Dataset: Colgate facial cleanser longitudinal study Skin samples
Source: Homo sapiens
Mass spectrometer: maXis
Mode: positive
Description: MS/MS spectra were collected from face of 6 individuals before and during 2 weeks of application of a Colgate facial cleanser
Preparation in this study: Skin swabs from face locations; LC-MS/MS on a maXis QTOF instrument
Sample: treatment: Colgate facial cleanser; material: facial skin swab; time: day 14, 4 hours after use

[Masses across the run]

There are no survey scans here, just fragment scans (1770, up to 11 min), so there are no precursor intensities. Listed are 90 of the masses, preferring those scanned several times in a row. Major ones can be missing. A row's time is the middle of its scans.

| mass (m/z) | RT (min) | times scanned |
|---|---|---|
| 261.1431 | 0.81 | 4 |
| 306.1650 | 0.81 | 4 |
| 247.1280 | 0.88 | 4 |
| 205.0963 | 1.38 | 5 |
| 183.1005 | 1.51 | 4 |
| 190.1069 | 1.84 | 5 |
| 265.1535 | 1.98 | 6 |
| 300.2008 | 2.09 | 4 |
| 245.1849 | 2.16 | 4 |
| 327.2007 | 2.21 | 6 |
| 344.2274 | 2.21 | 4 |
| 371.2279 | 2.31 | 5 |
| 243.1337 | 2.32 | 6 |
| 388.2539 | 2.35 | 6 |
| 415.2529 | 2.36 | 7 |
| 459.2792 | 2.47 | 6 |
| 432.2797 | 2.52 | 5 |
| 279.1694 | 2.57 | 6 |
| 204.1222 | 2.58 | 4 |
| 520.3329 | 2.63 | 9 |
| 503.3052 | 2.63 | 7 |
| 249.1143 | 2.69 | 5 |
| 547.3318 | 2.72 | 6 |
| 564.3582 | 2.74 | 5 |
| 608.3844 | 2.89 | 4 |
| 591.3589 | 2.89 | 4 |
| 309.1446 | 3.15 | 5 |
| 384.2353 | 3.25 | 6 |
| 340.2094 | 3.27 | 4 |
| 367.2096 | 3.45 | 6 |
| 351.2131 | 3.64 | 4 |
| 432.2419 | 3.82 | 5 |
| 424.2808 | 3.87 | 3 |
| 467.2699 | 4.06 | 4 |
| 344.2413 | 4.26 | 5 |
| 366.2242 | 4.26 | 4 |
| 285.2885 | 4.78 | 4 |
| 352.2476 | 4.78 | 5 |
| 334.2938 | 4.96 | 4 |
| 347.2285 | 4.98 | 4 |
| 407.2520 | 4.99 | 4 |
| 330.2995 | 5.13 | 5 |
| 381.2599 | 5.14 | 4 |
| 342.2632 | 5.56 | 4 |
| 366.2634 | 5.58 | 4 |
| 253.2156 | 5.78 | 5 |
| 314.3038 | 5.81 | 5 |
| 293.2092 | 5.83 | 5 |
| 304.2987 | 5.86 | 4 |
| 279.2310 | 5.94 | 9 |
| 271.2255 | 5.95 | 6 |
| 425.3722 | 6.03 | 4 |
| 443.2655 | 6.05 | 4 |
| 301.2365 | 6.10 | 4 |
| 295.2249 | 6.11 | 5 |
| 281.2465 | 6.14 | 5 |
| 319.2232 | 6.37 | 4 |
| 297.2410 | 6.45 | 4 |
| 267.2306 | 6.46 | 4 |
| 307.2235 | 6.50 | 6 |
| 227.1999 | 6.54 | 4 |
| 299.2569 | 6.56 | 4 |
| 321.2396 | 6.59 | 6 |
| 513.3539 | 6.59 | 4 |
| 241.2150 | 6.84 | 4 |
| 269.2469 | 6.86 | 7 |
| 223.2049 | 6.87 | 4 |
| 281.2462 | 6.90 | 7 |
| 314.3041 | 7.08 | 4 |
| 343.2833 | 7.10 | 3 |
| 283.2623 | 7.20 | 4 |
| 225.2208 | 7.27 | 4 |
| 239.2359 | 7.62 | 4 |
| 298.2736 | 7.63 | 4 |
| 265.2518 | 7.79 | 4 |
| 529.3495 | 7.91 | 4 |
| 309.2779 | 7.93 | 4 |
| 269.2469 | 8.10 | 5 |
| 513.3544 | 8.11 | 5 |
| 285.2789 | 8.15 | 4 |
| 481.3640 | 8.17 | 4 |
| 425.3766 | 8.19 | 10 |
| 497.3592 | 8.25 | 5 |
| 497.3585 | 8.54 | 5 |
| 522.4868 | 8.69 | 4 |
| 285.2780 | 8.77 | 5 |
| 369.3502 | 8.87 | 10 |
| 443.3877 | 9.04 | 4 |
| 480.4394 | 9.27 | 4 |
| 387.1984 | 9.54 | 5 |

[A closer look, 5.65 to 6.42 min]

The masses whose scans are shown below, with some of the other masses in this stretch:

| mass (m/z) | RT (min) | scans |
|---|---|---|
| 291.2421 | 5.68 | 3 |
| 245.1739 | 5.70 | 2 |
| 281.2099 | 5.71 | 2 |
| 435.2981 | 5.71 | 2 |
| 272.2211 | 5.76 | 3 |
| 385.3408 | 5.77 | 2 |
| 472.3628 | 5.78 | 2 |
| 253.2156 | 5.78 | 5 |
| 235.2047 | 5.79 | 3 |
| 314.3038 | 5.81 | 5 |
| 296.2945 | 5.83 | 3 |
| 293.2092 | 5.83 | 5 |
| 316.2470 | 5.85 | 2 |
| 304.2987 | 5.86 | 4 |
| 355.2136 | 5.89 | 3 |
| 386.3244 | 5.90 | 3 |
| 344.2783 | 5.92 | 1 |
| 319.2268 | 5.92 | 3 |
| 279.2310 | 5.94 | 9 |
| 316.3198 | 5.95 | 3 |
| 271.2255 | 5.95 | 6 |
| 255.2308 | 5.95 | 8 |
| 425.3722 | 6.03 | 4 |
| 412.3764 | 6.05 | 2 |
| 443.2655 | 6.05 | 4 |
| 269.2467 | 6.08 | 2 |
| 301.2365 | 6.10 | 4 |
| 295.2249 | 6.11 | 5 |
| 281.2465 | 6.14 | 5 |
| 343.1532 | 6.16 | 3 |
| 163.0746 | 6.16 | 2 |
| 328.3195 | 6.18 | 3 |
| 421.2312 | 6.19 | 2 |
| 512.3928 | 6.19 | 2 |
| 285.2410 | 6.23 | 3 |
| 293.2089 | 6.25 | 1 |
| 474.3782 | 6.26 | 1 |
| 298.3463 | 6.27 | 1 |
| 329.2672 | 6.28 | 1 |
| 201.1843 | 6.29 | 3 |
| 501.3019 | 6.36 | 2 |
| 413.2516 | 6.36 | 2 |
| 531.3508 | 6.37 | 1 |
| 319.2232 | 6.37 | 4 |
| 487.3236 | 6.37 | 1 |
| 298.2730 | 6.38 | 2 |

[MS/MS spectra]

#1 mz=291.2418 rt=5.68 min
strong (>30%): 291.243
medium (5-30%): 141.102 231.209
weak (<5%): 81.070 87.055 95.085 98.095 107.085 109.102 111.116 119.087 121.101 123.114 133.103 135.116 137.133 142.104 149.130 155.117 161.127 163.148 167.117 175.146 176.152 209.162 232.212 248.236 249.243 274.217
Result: Composition C18H31N2O+; not identified further. (p = 0.97).
Annotated peaks:
- 81.070 = C6H9+
- 87.055 = C3H7N2O+
- 95.085 = C7H11+
- 98.095 = C6H12N+
- 107.085 = C8H11+
- 109.102 = C8H13+
- 111.116 = C8H15+
- 121.101 = C9H13+
- 135.116 = C10H15+
- 137.133 = C10H17+
- 141.102 = C7H13N2O+
- 155.117 = C8H15N2O+
- 163.148 = C12H19+
- 167.117 = C9H15N2O+
- 231.209 = C17H27+ (CH4N2O lost)
- 248.236 = C17H30N+ (HNCO lost)
- 274.217 = C18H28NO+ (NH3 lost)
- 291.243 = C18H31N2O+ precursor

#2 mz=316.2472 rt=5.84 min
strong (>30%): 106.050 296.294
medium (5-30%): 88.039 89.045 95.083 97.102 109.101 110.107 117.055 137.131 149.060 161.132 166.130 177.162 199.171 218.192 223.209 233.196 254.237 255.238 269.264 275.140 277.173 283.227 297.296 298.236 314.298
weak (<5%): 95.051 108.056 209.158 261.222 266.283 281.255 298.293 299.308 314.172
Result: Composition C17H34NO4+; not identified further. (p = 0.99). Likely class: Carboxylic acids and derivatives.
Annotated peaks:
- 88.039 = C3H6NO2+
- 97.102 = C7H13+
- 106.050 = C3H8NO3+
- 109.101 = C8H13+
- 117.055 = C5H9O3+
- 137.131 = C10H17+
- 149.060 = C9H9O2+
- 161.132 = C12H17+
- 298.236 = C17H32NO3+ (H2O lost)

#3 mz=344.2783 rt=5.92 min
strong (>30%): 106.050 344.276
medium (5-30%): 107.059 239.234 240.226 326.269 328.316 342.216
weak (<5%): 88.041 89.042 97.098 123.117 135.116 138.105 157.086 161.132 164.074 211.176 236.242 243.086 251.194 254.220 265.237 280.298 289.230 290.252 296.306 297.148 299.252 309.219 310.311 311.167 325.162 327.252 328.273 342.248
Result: Composition C19H38NO4+; not identified further. (p = 0.99). Likely class: Carboxylic acids and derivatives.
Annotated peaks:
- 106.050 = C3H8NO3+
- 326.269 = C19H36NO3+ (H2O lost)
- 327.252 = C19H35O4+ (NH3 lost)
- 344.276 = C19H38NO4+ precursor

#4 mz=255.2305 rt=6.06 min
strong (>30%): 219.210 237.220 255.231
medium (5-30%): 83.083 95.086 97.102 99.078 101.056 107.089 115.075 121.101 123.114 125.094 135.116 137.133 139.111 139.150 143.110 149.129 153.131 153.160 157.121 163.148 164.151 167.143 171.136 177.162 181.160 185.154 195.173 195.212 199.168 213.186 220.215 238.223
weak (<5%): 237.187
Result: Composition C16H31O2+; not identified further. (p = 1.00).
Annotated peaks:
- 95.086 = C7H11+
- 97.102 = C7H13+
- 115.075 = C6H11O2+
- 121.101 = C9H13+
- 135.116 = C10H15+
- 137.133 = C10H17+
- 139.111 = C9H15O+
- 157.121 = C9H17O2+ (C7H14 lost)
- 167.143 = C11H19O+ (C5H12O lost)
- 171.136 = C10H19O2+ (C6H12 lost)
- 181.160 = C12H21O+ (C4H10O lost)
- 185.154 = C11H21O2+ (C5H10 lost)
- 195.173 = C13H23O+ (C3H8O lost)
- 195.212 = C14H27+ (C2H4O2 lost)
- 199.168 = C12H23O2+ (C4H8 lost)
- 213.186 = C13H25O2+ (C3H6 lost)
- 219.210 = C16H27+ (2 H2O lost)
- 237.220 = C16H29O+ (H2O lost)
- 255.231 = C16H31O2+ precursor

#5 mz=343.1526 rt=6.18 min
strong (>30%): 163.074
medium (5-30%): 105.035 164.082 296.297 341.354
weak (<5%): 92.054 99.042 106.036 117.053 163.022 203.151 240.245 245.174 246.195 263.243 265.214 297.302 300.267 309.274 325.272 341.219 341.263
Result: [M+H]+ of C20H22O5, probably Di(propylene glycol) dibenzoate, CC(COCC(C)OC(=O)c1ccccc1)OC(=O)c1ccccc1. (p = 0.79).
Annotated peaks:
- 105.035 = C7H5O+ benzoyl
- 163.074 = C10H11O2+ (piece *CC(C)OC(=O)c1ccccc1)
Candidates for C20H22O5 [M+H]+, with the chance of each:
- 0.79 Di(propylene glycol) dibenzoate, CC(COCC(C)OC(=O)c1ccccc1)OC(=O)c1ccccc1
- 0.06 2-(2-benzoyloxypropoxy)propyl benzoate, CC(COC(=O)c1ccccc1)OCC(C)OC(=O)c1ccccc1
- 0.04 3-(2-benzoyloxypropoxy)propyl benzoate, CC(COCCCOC(=O)c1ccccc1)OC(=O)c1ccccc1
- 0.11 not listed

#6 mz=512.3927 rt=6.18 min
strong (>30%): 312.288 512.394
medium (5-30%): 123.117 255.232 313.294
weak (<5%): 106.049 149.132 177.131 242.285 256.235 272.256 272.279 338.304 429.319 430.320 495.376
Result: Tentative composition C29H54NO6+. A better scan would help confirm this. (p = 0.78).
Annotated peaks:
- 123.117 = C9H15+
- 255.232 = C16H31O2+
- 312.288 = C19H38NO2+
- 429.319 = C24H45O6+ (C5H9N lost)
- 512.394 = C29H54NO6+ precursor

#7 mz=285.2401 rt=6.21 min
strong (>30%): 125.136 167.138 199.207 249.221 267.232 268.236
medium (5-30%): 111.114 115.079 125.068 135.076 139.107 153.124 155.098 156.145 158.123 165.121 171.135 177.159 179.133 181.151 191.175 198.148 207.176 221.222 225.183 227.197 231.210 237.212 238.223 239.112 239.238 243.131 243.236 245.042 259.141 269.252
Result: Tentative composition C17H33O3+. Some main peaks are unassigned, so the spectrum may be mixed.

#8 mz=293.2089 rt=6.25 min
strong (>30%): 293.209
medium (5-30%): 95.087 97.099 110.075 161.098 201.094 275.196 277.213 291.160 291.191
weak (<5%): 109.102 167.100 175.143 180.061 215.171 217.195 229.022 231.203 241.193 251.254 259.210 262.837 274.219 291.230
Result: Composition C16H30NaO3+; not identified further. Another ion of the same compound would help confirm this.

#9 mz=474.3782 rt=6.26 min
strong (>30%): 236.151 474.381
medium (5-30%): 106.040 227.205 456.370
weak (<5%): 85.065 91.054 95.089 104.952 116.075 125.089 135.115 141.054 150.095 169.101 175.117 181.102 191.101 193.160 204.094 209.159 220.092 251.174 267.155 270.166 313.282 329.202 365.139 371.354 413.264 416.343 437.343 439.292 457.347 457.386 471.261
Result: Tentative composition C26H52NO6+.

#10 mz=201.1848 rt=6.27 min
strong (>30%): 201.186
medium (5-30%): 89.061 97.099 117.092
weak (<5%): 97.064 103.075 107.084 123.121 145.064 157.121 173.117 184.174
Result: Tentative composition C12H25O2+.

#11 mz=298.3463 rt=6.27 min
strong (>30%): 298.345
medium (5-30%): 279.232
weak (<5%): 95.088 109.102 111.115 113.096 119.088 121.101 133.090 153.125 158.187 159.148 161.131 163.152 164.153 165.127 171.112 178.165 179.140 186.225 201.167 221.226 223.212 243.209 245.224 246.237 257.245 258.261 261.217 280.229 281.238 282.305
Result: Tentative composition C20H44N+.

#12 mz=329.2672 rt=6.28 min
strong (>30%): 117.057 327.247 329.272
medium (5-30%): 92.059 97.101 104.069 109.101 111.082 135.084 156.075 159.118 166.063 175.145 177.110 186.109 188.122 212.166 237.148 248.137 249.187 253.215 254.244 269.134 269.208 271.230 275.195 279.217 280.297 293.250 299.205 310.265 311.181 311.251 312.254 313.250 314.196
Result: Fragments with one fitting formula: 109.101 C8H13+, 97.101 C7H13+.

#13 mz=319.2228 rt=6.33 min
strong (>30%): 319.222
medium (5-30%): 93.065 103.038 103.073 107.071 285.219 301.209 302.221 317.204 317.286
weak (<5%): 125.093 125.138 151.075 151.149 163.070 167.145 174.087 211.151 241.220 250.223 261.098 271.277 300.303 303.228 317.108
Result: Tentative composition C18H32NaO3+. A better scan would help confirm this.

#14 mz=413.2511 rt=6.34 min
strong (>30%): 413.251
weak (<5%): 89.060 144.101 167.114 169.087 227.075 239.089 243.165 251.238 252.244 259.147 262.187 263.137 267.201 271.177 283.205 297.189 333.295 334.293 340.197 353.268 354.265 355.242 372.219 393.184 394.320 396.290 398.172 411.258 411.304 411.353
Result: Neutral losses: SO3 to 333.295. Fragments with one fitting formula: 89.060 C4H9O2+. Commonly read as 89.060 (polyethylene glycol unit), though other structures fit.

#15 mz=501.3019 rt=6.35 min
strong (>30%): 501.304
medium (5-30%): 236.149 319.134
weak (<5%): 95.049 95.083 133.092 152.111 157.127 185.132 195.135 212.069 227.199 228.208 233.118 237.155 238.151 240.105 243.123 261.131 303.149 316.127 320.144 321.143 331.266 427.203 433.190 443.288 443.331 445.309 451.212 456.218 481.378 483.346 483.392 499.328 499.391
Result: Composition C24H46NaO9+; not identified further. A better scan would help confirm this.

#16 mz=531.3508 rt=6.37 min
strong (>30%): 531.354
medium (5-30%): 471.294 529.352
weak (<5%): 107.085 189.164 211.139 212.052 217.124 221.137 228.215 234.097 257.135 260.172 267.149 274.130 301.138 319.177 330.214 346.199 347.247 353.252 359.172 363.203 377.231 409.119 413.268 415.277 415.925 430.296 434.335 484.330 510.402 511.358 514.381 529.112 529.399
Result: Composition C26H52NaO9+; not identified further. Another ion of the same compound would help confirm this.

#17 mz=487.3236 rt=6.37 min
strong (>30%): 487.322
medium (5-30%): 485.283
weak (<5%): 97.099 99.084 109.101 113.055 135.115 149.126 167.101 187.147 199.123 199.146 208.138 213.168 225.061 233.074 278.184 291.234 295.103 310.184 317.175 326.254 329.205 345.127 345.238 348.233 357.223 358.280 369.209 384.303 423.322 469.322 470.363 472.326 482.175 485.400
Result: Tentative composition C24H48NaO8+. Another ion of the same compound would help confirm this.

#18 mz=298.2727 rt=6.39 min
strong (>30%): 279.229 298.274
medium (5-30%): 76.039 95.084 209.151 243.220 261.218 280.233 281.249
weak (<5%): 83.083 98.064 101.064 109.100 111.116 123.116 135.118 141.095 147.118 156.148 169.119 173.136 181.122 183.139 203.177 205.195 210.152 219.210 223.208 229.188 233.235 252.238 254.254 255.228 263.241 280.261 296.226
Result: Composition C18H36NO2+; not identified further.

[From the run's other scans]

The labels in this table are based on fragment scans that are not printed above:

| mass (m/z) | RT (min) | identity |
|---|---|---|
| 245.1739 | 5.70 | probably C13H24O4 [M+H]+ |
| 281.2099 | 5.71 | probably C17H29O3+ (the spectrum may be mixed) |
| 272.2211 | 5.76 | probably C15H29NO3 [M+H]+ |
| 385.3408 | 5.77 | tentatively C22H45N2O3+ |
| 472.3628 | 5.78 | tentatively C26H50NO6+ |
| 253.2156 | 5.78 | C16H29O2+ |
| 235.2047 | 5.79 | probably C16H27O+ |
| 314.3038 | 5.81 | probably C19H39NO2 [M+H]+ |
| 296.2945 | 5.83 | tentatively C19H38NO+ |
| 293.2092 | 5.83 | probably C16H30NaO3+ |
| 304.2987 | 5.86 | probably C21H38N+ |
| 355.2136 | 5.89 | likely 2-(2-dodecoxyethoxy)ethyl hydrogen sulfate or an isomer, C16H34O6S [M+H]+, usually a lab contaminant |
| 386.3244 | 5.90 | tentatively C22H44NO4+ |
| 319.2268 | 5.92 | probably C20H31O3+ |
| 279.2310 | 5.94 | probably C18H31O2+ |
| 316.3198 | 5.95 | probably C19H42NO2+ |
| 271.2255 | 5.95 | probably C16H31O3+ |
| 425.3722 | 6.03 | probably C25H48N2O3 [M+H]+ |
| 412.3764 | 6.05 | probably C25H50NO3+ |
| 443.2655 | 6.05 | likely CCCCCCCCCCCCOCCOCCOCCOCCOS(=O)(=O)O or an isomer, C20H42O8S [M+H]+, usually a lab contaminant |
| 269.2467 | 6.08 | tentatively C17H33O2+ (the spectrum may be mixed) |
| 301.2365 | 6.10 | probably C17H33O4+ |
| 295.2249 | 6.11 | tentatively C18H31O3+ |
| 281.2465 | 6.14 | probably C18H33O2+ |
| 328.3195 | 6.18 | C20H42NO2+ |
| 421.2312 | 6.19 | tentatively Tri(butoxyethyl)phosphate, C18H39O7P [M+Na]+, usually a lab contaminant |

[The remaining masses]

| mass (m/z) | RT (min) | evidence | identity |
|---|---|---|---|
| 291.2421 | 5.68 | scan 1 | C18H31N2O+ |
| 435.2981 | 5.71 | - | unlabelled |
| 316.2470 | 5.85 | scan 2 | C17H34NO4+ |
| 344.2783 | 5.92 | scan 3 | C19H38NO4+ |
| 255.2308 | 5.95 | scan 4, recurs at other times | C16H31O2+ (perhaps background, or a peak's tail) |
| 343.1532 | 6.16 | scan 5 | likely Di(propylene glycol) dibenzoate, C20H22O5 [M+H]+, usually a lab contaminant |
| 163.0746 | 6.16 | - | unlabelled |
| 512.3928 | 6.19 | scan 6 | tentatively C29H54NO6+ |
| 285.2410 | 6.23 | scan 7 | tentatively C17H33O3+ (the spectrum may be mixed) |
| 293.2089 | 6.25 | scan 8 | probably C16H30NaO3+ |
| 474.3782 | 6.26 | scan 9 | tentatively C26H52NO6+ |
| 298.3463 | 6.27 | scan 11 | tentatively C20H44N+ |
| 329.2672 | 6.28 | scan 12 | unlabelled |
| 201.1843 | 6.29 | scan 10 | tentatively C12H25O2+ |
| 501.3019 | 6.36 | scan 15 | probably C24H46NaO9+ |
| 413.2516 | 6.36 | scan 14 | unlabelled |
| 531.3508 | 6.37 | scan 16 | probably C26H52NaO9+ |
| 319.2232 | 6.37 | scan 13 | tentatively C18H32NaO3+ |
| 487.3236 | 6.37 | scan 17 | tentatively C24H48NaO8+ |
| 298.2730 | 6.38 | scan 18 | probably C18H36NO2+ |